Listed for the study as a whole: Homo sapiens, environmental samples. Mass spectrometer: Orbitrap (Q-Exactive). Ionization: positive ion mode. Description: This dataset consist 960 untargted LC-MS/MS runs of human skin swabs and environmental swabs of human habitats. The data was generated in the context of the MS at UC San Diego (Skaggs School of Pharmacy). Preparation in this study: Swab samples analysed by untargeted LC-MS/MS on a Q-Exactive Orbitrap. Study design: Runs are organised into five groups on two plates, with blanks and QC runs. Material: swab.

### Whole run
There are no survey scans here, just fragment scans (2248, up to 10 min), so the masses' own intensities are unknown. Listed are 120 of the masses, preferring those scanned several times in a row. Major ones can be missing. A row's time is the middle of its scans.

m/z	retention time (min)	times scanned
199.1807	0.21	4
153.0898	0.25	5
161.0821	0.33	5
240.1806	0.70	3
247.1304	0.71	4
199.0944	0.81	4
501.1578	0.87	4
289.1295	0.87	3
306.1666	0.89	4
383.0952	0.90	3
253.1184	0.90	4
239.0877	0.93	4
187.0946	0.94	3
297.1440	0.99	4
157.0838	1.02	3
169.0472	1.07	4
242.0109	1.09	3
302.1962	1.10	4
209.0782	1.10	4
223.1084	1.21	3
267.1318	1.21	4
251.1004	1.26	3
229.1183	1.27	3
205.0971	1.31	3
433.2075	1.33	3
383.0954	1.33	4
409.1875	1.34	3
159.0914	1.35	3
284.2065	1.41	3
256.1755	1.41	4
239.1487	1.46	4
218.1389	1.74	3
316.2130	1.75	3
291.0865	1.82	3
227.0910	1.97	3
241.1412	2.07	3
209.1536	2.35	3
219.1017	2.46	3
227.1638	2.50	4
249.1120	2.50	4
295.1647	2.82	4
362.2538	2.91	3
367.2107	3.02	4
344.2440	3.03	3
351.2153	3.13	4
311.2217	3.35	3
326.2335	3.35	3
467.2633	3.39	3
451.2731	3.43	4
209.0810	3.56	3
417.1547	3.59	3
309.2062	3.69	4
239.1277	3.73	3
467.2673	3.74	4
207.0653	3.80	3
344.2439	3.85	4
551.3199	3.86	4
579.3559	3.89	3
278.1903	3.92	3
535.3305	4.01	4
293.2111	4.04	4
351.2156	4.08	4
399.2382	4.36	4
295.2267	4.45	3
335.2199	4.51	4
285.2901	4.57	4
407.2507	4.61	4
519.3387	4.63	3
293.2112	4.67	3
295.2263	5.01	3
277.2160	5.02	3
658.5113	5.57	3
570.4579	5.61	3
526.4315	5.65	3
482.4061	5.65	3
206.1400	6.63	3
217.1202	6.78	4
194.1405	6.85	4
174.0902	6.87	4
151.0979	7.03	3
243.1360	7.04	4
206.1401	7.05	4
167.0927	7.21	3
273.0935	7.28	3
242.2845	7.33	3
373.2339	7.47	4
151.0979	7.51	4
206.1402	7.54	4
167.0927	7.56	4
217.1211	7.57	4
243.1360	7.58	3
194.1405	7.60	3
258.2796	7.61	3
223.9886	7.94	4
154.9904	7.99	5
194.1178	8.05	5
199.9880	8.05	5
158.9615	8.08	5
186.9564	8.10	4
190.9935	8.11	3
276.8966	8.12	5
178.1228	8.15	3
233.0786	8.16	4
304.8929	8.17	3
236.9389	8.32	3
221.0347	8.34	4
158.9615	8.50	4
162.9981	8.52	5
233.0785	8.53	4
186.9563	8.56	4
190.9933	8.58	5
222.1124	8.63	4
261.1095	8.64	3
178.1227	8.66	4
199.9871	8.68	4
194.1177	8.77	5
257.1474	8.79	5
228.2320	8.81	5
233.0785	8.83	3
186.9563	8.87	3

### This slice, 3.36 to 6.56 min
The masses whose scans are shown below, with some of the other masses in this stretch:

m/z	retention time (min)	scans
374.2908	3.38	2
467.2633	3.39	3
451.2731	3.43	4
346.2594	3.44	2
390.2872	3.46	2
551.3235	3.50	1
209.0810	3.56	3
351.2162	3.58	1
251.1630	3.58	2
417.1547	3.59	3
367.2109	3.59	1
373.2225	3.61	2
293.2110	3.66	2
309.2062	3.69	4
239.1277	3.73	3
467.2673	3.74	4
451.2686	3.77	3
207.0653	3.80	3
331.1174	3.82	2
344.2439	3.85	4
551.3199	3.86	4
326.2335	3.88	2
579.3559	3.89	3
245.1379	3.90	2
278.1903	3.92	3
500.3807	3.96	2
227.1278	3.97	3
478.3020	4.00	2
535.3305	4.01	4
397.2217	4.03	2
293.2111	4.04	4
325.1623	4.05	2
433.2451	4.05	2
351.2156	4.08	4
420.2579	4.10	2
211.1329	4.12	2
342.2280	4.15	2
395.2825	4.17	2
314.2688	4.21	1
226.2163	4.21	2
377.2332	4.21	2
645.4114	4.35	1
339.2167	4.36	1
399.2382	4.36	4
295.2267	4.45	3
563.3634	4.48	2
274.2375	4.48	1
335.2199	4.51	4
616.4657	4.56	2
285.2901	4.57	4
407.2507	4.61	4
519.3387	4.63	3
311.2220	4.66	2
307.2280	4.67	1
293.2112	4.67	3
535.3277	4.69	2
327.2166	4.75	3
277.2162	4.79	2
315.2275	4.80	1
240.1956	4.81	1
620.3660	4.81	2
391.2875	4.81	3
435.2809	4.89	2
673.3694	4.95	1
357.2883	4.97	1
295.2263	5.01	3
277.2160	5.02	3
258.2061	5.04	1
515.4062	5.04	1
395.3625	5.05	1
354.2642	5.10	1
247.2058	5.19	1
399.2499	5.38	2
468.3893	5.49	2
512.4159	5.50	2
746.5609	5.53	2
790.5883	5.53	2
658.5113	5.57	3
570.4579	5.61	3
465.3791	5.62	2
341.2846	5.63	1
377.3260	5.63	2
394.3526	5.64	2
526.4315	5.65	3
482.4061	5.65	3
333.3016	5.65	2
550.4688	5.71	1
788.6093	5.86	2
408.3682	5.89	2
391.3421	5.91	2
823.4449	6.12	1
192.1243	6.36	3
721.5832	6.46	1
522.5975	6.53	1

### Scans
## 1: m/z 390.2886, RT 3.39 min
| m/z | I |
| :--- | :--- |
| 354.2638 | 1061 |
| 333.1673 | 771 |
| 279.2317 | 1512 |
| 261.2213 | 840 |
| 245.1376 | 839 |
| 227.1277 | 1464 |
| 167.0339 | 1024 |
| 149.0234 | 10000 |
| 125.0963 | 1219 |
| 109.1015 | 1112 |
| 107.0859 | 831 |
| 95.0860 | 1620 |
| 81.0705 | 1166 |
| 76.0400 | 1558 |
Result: Low-mass fragments fit 125.0963 C8H13O+, 109.1015 C8H13+, 107.0859 C8H11+, 95.0860 C7H11+, 81.0705 C6H9+, 76.0400 C2H6NO2+. Formula: undetermined. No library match.

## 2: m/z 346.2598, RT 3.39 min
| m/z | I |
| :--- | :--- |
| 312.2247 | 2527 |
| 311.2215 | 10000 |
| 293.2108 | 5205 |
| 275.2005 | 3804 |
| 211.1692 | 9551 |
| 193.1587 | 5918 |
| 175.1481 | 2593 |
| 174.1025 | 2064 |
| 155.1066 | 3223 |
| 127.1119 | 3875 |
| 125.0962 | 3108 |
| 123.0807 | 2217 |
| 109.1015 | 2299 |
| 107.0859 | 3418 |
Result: Likely formula C18H32O5 ([M+NH4]+, ion C18H36NO5+). Confidence 0.90.
Peak assignments: 107.0859 C8H11+; 109.1015 C8H13+; 123.0807 C8H11O+; 125.0962 C8H13O+; 127.1119 C8H15O+; 155.1066 C9H15O2+; 175.1481 C13H19+; 211.1692 C13H23O2+; 275.2005 C18H27O2+; 293.2108 C18H29O3+ (2 H2O + NH3 lost); 311.2215 C18H31O4+ (H2O + NH3 lost)

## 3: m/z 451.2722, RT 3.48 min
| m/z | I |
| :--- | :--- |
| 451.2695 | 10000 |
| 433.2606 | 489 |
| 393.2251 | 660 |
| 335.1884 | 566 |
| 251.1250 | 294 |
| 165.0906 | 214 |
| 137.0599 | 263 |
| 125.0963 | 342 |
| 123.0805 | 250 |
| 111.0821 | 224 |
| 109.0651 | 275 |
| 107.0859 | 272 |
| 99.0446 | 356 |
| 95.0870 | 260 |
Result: Low-mass fragments fit 125.0963 C8H13O+, 123.0805 C8H11O+, 109.0651 C7H9O+, 107.0859 C8H11+, 99.0446 C5H7O2+. Formula: undetermined. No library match.

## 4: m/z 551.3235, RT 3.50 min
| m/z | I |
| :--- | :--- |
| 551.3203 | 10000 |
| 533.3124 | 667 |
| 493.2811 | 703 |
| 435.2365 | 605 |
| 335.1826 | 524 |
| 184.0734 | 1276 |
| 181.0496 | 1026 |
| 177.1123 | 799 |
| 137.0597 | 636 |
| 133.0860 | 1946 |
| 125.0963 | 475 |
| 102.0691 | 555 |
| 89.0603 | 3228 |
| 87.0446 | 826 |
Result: Precursor loses H2O to 533.3124. Low-mass fragments fit 133.0860 C6H13O3+, 125.0963 C8H13O+, 89.0603 C4H9O2+, 87.0446 C4H7O2+. Formula: undetermined. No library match.

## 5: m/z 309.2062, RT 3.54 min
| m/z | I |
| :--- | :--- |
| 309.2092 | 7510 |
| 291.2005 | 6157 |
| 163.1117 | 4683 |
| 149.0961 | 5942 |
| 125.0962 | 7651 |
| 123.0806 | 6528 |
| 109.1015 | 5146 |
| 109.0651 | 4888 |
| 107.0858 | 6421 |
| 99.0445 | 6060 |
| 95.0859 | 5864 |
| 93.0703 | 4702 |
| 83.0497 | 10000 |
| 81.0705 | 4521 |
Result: Low-mass fragments fit 149.0961 C10H13O+, 125.0962 C8H13O+, 123.0806 C8H11O+, 109.1015 C8H13+, 109.0651 C7H9O+, 107.0858 C8H11+, 99.0445 C5H7O2+, 95.0859 C7H11+, 93.0703 C7H9+, 83.0497 C5H7O+, 81.0705 C6H9+. Formula: undetermined. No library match.

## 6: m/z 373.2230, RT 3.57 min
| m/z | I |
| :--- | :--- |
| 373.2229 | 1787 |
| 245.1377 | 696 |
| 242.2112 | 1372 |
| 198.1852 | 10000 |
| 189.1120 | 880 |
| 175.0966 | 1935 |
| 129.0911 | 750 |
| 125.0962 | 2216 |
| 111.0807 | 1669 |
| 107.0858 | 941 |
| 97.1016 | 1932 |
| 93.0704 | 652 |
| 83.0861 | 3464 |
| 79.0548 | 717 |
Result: Ion formula probably C19H33O7+. This scan alone may not settle the call.

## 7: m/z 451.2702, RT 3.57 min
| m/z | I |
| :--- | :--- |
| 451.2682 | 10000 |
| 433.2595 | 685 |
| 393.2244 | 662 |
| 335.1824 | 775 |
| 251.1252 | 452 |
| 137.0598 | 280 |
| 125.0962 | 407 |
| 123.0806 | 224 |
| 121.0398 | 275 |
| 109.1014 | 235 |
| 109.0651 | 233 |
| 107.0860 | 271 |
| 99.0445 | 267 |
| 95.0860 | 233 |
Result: Precursor loses H2O to 433.2595. Low-mass fragments fit 125.0962 C8H13O+, 123.0806 C8H11O+, 109.1014 C8H13+, 109.0651 C7H9O+, 107.0860 C8H11+, 99.0445 C5H7O2+, 95.0860 C7H11+. Formula: undetermined. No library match.

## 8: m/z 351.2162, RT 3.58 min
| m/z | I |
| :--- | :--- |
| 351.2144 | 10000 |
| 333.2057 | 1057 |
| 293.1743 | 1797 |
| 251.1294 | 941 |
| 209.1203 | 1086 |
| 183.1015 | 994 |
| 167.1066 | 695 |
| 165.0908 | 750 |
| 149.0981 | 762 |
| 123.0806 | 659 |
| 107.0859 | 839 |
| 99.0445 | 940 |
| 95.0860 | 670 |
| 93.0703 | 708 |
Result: Precursor loses H2O to 333.2057. Low-mass fragments fit 123.0806 C8H11O+, 107.0859 C8H11+, 99.0445 C5H7O2+, 95.0860 C7H11+, 93.0703 C7H9+. Formula: undetermined. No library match.

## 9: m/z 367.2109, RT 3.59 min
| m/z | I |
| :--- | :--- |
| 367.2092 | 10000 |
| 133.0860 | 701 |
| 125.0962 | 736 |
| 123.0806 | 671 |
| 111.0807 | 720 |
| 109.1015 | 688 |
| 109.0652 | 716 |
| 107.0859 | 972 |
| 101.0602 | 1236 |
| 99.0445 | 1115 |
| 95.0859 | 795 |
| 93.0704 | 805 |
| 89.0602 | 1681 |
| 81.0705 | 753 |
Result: Formula candidates: C20H31O6+ 0.74. Assuming C20H31O6+: fragments: 133.0860 C6H13O3+, 125.0962 C8H13O+, 123.0806 C8H11O+, 111.0807 C7H11O+, 109.1015 C8H13+, 109.0652 C7H9O+, 107.0859 C8H11+, 101.0602 C5H9O2+, 99.0445 C5H7O2+, 95.0859 C7H11+, 93.0704 C7H9+, 89.0602 C4H9O2+, 81.0705 C6H9+. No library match. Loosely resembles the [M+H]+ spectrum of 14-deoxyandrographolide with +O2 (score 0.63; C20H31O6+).

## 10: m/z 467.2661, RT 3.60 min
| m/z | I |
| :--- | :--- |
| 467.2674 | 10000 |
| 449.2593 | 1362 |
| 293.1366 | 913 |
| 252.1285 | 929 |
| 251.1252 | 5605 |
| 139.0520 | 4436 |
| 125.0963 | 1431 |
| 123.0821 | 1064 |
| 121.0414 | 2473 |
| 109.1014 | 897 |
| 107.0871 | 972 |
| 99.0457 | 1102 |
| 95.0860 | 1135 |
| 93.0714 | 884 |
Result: Low-mass fragments fit 125.0963 C8H13O+, 109.1014 C8H13+, 95.0860 C7H11+. Formula: undetermined. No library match.

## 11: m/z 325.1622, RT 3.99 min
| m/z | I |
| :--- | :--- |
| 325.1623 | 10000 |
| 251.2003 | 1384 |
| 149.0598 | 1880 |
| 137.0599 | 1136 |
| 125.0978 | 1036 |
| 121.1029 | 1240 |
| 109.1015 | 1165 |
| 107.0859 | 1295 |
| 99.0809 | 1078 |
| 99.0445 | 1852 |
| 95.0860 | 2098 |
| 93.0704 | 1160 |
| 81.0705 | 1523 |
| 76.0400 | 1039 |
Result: The ion is C15H26NaO6+. This ion alone may not settle the call. Confidence 0.93.
Peak assignments: 81.0705 C6H9+; 93.0704 C7H9+; 95.0860 C7H11+; 99.0445 C5H7O2+; 99.0809 C6H11O+; 107.0859 C8H11+; 109.1015 C8H13+; 137.0599 C8H9O2+; 149.0598 C9H9O2+; 325.1623 precursor

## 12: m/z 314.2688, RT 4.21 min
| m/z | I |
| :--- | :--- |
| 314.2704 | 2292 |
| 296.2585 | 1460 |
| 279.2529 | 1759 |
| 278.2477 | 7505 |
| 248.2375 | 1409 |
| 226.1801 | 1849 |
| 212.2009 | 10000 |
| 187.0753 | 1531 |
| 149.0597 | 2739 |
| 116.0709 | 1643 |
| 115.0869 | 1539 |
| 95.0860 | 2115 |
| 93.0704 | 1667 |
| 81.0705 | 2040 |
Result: Likely formula C18H35NO3 ([M+H]+, ion C18H36NO3+). Confidence 0.72.
Peak assignments: 81.0705 C6H9+; 93.0704 C7H9+; 95.0860 C7H11+; 116.0709 C5H10NO2+; 212.2009 C13H26NO+; 226.1801 C13H24NO2+ (C5H12O lost); 248.2375 C17H30N+; 278.2477 C18H32NO+ (2 H2O lost); 296.2585 C18H34NO2+ (H2O lost); 314.2704 precursor

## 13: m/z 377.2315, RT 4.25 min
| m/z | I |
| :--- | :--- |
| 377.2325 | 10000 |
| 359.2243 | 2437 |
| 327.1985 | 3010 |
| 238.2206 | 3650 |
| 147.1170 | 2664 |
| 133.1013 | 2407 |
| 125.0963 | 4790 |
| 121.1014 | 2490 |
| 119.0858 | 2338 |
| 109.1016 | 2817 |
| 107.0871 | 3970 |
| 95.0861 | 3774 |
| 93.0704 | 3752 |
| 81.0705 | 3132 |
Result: The ion is C22H33O5+. Confidence 0.93.
Peak assignments: 81.0705 C6H9+; 93.0704 C7H9+; 95.0861 C7H11+; 109.1016 C8H13+; 119.0858 C9H11+; 121.1014 C9H13+; 125.0963 C8H13O+; 133.1013 C10H13+; 147.1170 C11H15+; 377.2325 precursor

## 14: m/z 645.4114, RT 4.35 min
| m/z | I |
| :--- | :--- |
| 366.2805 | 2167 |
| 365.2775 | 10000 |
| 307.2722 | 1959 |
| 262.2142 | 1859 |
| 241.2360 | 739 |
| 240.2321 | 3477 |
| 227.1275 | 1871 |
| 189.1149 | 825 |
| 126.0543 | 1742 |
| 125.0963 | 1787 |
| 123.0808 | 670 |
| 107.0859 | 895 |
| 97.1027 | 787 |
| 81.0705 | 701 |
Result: Low-mass fragments fit 125.0963 C8H13O+, 123.0808 C8H11O+, 107.0859 C8H11+, 81.0705 C6H9+. Formula: undetermined. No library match.

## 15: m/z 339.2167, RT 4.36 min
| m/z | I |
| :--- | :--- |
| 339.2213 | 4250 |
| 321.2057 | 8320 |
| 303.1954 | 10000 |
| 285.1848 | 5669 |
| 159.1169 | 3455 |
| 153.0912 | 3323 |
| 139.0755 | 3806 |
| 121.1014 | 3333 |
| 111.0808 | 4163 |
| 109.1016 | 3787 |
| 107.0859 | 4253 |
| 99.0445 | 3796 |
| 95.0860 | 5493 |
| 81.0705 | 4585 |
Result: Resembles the [M+H-H2O]+ spectrum of FA 18:2;O3 (m/z 311.2217); the precursor differs by +CO. (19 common, 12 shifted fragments) That gives C19H31O5+. The scaffold is a hypothesis.
Peak assignments: 81.0705 C6H9+; 95.0860 C7H11+; 107.0859 C8H11+; 109.1016 C8H13+; 111.0808 C7H11O+; 121.1014 C9H13+; 139.0755 C8H11O2+; 153.0912 C9H13O2+; 159.1169 C12H15+; 285.1848 C19H25O2+ (3 H2O lost); 303.1954 C19H27O3+ (2 H2O lost); 321.2057 C19H29O4+ (H2O lost)

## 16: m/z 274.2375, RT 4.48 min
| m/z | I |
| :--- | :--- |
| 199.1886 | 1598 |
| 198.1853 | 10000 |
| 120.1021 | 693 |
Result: Likely formula C15H31NO3 ([M+H]+, ion C15H32NO3+). Confidence 0.98. Likely class: Fatty Acyls.
Peak assignments: 120.1021 C5H14NO2+; 198.1853 C12H24NO+ (C3H8O2 lost)
Structure candidates for C15H31NO3 [M+H]+, most likely first: N-[2-(2-methoxyethoxy)ethyl]decanamide, CCCCCCCCCC(=O)NCCOCCOC 13%; none of these 87%

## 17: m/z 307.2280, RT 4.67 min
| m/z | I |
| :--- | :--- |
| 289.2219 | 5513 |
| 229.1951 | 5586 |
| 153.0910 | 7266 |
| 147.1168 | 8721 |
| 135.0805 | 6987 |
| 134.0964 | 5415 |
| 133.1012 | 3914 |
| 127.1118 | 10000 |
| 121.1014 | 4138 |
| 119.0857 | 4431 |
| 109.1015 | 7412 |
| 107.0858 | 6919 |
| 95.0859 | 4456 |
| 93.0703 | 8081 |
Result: Likely formula C19H30O3 ([M+H]+, ion C19H31O3+). Confidence 0.78.
Peak assignments: 93.0703 C7H9+; 95.0859 C7H11+; 107.0858 C8H11+; 109.1015 C8H13+; 119.0857 C9H11+; 121.1014 C9H13+; 127.1118 C8H15O+; 133.1012 C10H13+; 135.0805 C9H11O+; 147.1168 C11H15+; 153.0910 C9H13O2+; 229.1951 C17H25+ (C2H6O3 lost)

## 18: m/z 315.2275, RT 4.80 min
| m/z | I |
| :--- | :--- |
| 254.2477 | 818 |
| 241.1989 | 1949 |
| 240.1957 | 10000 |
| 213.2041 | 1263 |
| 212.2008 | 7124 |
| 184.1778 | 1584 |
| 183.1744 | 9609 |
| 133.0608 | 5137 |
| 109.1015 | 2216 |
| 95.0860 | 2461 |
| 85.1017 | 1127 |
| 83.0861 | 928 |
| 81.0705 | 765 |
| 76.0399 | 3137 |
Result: Likely formula C16H30N2O4 ([M+H]+, ion C16H31N2O4+). Confidence 0.98. Likely class: Carboxylic acids and derivatives.
Peak assignments: 76.0399 C2H6NO2+; 81.0705 C6H9+; 83.0861 C6H11+; 85.1017 C6H13+; 95.0860 C7H11+; 109.1015 C8H13+; 133.0608 C4H9N2O3+; 183.1744 C12H23O+; 212.2008 C13H26NO+; 240.1957 C14H26NO2+ (C2H5NO2 lost)
Structure candidates for C16H30N2O4 [M+H]+, most likely first: 2-[[2-(dodecanoylamino)acetyl]amino]acetic acid, CCCCCCCCCCCC(=O)NCC(=O)NCC(=O)O 44%; none of these 56%

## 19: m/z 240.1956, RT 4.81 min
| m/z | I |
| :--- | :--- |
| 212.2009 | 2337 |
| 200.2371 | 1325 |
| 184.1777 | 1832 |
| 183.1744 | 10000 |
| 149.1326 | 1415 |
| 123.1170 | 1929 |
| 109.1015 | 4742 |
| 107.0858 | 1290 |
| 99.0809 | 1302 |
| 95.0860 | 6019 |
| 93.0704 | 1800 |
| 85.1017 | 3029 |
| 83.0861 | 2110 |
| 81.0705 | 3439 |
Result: The ion is C14H26NO2+. Confidence 0.96.
Peak assignments: 81.0705 C6H9+; 83.0861 C6H11+; 85.1017 C6H13+; 93.0704 C7H9+; 95.0860 C7H11+; 99.0809 C6H11O+; 107.0858 C8H11+; 109.1015 C8H13+; 123.1170 C9H15+; 149.1326 C11H17+ (C3H9NO2 lost); 183.1744 C12H23O+ (C2H3NO lost); 212.2009 C13H26NO+ (CO lost)

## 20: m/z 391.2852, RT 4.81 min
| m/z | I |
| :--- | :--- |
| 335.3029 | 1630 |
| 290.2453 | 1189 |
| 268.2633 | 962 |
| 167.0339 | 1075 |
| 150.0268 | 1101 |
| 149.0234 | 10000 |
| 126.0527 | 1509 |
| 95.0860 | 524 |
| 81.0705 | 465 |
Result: Likely formula C24H38O4 ([M+H]+, ion C24H39O4+). Confidence 0.90. Likely class: Benzene and substituted derivatives.
Peak assignments: 81.0705 C6H9+; 95.0860 C7H11+; 149.0234 C8H5O3+; 167.0339 C8H7O4+

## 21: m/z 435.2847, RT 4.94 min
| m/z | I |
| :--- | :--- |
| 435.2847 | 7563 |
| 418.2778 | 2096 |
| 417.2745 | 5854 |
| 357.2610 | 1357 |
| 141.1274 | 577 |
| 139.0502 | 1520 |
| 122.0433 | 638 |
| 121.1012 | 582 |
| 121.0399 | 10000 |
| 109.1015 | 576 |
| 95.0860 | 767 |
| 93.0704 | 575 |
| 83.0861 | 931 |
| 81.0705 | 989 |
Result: Formula only (level 4): ion C24H39N2O5+; adduct uncertain.
Peak assignments: 81.0705 C6H9+; 83.0861 C6H11+; 93.0704 C7H9+; 95.0860 C7H11+; 109.1015 C8H13+; 121.0399 C6H5N2O+; 121.1012 C9H13+; 139.0502 C6H7N2O2+; 141.1274 C9H17O+; 417.2745 C24H37N2O4+ (H2O lost); 435.2847 precursor

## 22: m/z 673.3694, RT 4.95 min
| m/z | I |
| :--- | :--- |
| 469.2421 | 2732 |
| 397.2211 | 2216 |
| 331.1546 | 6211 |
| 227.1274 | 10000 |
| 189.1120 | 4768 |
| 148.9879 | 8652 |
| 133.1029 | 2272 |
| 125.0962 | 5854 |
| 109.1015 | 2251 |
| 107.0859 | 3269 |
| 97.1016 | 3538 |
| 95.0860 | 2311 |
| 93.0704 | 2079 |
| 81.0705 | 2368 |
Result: Low-mass fragments fit 125.0962 C8H13O+, 109.1015 C8H13+, 107.0859 C8H11+, 97.1016 C7H13+, 95.0860 C7H11+, 93.0704 C7H9+, 81.0705 C6H9+. Formula: undetermined. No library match.

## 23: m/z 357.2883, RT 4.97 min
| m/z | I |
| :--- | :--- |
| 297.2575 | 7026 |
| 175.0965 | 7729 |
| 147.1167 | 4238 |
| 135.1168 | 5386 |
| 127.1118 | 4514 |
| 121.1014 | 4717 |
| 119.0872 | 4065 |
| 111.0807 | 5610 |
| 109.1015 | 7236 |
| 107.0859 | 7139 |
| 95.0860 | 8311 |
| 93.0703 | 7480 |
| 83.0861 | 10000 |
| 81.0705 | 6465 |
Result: Low-mass fragments fit 147.1167 C11H15+, 135.1168 C10H15+, 127.1118 C8H15O+, 121.1014 C9H13+, 111.0807 C7H11O+, 109.1015 C8H13+, 107.0859 C8H11+, 95.0860 C7H11+, 93.0703 C7H9+, 83.0861 C6H11+, 81.0705 C6H9+. Formula: undetermined. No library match.

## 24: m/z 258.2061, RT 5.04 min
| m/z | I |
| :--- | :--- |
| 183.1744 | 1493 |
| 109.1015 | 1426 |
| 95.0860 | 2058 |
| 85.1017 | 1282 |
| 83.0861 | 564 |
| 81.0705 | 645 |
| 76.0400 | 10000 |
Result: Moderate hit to N-Lauroylglycine, C(NC(=O)CCCCCCCCCCC)C(=O)O; C14H27NO3 as [M+H]+. The formula is firmer than the structure. Branching and double-bond position are not determined by this spectrum. (Organic acids and derivatives / Carboxylic acids and derivatives).
Peak assignments: 76.0400 C2H6NO2+; 81.0705 C6H9+; 83.0861 C6H11+; 85.1017 C6H13+; 95.0860 C7H11+; 109.1015 C8H13+; 183.1744 C12H23O+ (C2H5NO2 lost)

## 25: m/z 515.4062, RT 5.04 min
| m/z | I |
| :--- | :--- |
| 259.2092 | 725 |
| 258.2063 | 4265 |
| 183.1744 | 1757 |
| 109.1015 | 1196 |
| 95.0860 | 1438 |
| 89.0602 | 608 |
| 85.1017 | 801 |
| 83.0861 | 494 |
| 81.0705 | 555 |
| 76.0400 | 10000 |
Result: Appears at about the same time as scan 24, and together they fit one molecule, C14H27NO3, as [M+H]+ there and [2M+H]+ here. So this ion is probably C28H55N2O6+.
Peak assignments: 76.0400 C2H6NO2+; 81.0705 C6H9+; 83.0861 C6H11+; 85.1017 C6H13+; 95.0860 C7H11+; 109.1015 C8H13+; 183.1744 C12H23O+; 258.2063 C14H28NO3+

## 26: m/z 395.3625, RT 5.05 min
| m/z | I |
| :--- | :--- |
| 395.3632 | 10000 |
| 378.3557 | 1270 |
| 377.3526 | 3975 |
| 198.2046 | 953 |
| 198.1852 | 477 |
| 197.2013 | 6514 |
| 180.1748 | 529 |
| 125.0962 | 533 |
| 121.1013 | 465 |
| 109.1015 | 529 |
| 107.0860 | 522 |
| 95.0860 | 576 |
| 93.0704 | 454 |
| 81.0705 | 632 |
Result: Ion formula probably C24H47N2O2+. Confidence 0.83.
Peak assignments: 81.0705 C6H9+; 93.0704 C7H9+; 95.0860 C7H11+; 107.0860 C8H11+; 109.1015 C8H13+; 121.1013 C9H13+; 125.0962 C8H13O+; 180.1748 C12H22N+; 197.2013 C12H25N2+; 198.1852 C12H24NO+; 377.3526 C24H45N2O+ (H2O lost); 395.3632 precursor

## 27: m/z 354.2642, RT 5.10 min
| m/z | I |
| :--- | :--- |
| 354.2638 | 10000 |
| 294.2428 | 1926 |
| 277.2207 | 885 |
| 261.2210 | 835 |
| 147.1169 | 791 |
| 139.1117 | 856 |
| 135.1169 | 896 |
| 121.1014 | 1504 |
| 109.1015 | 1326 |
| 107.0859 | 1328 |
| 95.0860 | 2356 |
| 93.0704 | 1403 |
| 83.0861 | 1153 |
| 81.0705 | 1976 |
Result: The ion is C20H36NO4+. Confidence 0.99.
Peak assignments: 81.0705 C6H9+; 83.0861 C6H11+; 93.0704 C7H9+; 95.0860 C7H11+; 107.0859 C8H11+; 109.1015 C8H13+; 121.1014 C9H13+; 135.1169 C10H15+; 139.1117 C9H15O+; 147.1169 C11H15+; 261.2210 C18H29O+ (C2H7NO3 lost); 294.2428 C18H32NO2+ (C2H4O2 lost); 354.2638 precursor

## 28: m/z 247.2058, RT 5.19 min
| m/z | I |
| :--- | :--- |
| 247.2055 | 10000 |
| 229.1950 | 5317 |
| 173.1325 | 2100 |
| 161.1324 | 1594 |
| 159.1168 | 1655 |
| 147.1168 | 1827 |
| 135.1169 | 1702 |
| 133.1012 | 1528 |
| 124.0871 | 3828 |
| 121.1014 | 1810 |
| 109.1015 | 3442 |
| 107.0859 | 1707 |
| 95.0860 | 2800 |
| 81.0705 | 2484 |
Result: The ion is C17H27O+. Confidence 1.00.
Peak assignments: 81.0705 C6H9+; 95.0860 C7H11+; 107.0859 C8H11+; 109.1015 C8H13+; 121.1014 C9H13+; 133.1012 C10H13+; 135.1169 C10H15+; 147.1168 C11H15+; 159.1168 C12H15+ (C5H12O lost); 161.1324 C12H17+ (C5H10O lost); 173.1325 C13H17+ (C4H10O lost); 229.1950 C17H25+ (H2O lost); 247.2055 precursor

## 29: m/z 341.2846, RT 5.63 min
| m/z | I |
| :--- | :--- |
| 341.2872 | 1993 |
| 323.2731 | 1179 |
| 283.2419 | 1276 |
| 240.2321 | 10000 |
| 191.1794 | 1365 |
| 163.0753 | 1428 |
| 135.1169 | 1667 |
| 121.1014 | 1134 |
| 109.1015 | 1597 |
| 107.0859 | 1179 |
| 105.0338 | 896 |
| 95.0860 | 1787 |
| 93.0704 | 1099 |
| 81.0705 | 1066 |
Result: Ion formula probably C24H37O+. Confidence 0.83.
Peak assignments: 81.0705 C6H9+; 93.0704 C7H9+; 95.0860 C7H11+; 105.0338 C7H5O+; 107.0859 C8H11+; 109.1015 C8H13+; 121.1014 C9H13+; 135.1169 C10H15+; 191.1794 C14H23+; 283.2419 C21H31+ (C3H6O lost); 323.2731 C24H35+ (H2O lost); 341.2872 precursor

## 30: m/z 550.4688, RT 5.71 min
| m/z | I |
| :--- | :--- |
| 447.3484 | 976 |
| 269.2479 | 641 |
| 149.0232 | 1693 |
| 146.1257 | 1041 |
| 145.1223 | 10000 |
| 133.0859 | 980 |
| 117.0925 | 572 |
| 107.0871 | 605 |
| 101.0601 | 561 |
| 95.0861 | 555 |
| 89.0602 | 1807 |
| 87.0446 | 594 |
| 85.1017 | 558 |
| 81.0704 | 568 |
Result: Low-mass fragments fit 145.1223 C8H17O2+, 133.0859 C6H13O3+, 101.0601 C5H9O2+, 95.0861 C7H11+, 89.0602 C4H9O2+, 87.0446 C4H7O2+, 85.1017 C6H13+, 81.0704 C6H9+. Formula candidates: C30H64NO7+ 0.48. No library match.

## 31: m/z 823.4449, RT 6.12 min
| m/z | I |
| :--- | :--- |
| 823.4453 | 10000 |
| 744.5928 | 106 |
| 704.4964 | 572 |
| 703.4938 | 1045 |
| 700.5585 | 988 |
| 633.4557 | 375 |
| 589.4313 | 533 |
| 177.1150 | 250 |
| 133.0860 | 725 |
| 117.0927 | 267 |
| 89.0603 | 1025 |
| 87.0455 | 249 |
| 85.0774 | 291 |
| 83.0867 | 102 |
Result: Ion formula probably C41H68NaO15+.

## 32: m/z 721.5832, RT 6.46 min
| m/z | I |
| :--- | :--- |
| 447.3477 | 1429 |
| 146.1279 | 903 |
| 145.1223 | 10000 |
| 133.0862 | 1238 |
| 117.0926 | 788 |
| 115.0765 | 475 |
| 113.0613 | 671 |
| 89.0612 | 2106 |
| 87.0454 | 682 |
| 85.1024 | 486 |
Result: Low-mass fragments fit 145.1223 C8H17O2+, 133.0862 C6H13O3+. Formula: undetermined. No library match.

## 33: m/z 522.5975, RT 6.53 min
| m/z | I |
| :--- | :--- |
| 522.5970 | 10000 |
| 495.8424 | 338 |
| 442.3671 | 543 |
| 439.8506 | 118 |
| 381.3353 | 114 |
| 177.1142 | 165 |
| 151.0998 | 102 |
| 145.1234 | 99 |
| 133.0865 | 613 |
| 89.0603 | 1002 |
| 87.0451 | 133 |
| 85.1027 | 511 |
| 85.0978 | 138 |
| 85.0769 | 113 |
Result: Ion formula probably C36H76N+. This scan alone may not settle the call.

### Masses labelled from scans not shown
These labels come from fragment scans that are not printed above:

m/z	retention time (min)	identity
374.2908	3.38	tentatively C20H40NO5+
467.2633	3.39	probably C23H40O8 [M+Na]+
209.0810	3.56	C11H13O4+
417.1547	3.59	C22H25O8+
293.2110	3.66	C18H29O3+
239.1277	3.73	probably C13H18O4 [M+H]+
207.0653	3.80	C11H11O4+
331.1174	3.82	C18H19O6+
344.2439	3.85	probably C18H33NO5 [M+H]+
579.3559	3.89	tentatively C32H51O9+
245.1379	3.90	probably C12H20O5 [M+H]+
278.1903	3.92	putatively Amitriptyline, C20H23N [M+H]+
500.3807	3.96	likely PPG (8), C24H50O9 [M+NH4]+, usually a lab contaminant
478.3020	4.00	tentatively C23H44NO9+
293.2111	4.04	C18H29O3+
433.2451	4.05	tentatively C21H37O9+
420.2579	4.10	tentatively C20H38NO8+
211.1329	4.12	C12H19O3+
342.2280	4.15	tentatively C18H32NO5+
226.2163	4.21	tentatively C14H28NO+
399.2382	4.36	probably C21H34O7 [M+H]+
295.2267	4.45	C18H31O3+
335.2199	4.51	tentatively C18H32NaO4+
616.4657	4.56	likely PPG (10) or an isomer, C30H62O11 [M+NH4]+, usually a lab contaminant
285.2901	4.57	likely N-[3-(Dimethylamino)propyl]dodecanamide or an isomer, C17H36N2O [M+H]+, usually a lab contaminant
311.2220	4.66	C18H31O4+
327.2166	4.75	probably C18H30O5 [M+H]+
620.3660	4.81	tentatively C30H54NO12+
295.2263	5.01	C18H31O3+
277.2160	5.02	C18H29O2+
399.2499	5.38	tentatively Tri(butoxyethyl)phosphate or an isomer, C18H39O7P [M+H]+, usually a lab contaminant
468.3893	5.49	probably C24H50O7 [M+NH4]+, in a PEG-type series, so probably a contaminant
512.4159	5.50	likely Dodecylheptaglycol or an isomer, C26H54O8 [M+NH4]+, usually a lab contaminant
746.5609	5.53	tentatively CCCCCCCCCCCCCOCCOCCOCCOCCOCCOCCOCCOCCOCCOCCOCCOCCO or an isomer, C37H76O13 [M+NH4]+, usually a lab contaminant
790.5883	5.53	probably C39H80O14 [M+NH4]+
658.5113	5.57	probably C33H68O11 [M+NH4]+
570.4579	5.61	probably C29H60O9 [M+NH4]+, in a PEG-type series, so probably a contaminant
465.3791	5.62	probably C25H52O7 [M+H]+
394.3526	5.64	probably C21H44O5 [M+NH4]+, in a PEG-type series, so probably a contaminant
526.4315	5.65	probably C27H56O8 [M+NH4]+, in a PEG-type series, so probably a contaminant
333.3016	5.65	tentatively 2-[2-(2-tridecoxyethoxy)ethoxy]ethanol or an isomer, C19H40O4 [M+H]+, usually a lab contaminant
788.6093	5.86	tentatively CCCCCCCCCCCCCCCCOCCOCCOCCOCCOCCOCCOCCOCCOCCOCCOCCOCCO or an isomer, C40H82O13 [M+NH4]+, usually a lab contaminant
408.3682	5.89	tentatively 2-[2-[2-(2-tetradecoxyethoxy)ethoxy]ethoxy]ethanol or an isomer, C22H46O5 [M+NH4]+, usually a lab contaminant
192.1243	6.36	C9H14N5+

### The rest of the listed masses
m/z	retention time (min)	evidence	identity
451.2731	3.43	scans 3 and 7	no label
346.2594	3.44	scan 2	probably C18H32O5 [M+NH4]+
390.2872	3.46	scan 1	no label
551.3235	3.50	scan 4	no label
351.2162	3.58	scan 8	no label
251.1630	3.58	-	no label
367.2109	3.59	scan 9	no label
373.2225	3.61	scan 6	tentatively C19H33O7+
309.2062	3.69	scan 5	no label
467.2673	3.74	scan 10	no label
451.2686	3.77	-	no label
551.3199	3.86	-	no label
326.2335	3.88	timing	probably [M+H-H2O]+ of the molecule that gives 344.2439 (C18H33NO5)
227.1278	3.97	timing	probably [M+H-H2O]+ of the molecule that gives 245.1379 (C12H20O5)
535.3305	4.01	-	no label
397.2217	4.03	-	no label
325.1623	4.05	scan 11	probably C15H26NaO6+
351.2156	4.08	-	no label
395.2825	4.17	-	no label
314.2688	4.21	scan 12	probably C18H35NO3 [M+H]+
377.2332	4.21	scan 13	C22H33O5+
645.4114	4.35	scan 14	no label
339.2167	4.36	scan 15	C19H31O5+
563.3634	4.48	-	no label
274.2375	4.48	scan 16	probably C15H31NO3 [M+H]+
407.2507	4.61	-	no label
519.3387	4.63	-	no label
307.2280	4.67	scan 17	probably C19H30O3 [M+H]+
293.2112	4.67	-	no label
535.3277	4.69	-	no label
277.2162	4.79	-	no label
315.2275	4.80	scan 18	probably C16H30N2O4 [M+H]+
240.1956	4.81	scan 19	C14H26NO2+
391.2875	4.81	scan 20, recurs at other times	probably C24H38O4 [M+H]+ (perhaps background, or a peak's tail)
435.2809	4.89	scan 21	C24H39N2O5+
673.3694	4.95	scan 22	no label
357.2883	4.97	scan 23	no label
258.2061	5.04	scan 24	tentatively N-Lauroylglycine or an isomer, C14H27NO3 [M+H]+
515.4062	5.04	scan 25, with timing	probably [2M+H]+ of the molecule that gives 258.2061 (tentatively N-Lauroylglycine or an isomer)
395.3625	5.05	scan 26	tentatively C24H47N2O2+
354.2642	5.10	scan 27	C20H36NO4+
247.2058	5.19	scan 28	C17H27O+
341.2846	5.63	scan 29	tentatively C24H37O+
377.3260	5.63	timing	probably [M+H]+ of the molecule that gives 394.3526 (C21H44O5), in a PEG-type series, so probably a contaminant
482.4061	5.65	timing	probably [M+NH4]+ of the molecule that gives 465.3791 (C25H52O7)
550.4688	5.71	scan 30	no label
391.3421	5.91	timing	probably [M+H]+ of the molecule that gives 408.3682 (C22H46O5), usually a lab contaminant
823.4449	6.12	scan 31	tentatively C41H68NaO15+, in a PEG-type series, so probably a contaminant
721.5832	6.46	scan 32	no label
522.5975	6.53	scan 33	tentatively C36H76N+

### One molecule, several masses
- At 3.85 min, 2 masses probably come from one molecule, C18H33NO5: 344.2439 [M+H]+ and 326.2335 [M+H-H2O]+.
- At 3.90 min, 2 masses probably come from one molecule, C12H20O5: 245.1379 [M+H]+ and 227.1278 [M+H-H2O]+.
- At 5.04 min, 2 masses probably come from one molecule, tentatively N-Lauroylglycine or an isomer (C14H27NO3): 258.2061 [M+H]+ and 515.4062 [2M+H]+.
- At 5.62 min, 2 masses probably come from one molecule, C25H52O7: 465.3791 [M+H]+ and 482.4061 [M+NH4]+.
- At 5.64 min, 2 masses probably come from one molecule, C21H44O5, in a PEG-type series, so probably a contaminant: 394.3526 [M+NH4]+ and 377.3260 [M+H]+.
- At 5.89 min, 2 masses probably come from one molecule, tentatively 2-[2-[2-(2-tetradecoxyethoxy)ethoxy]ethoxy]ethanol or an isomer (C22H46O5), usually a lab contaminant: 408.3682 [M+NH4]+ and 391.3421 [M+H]+.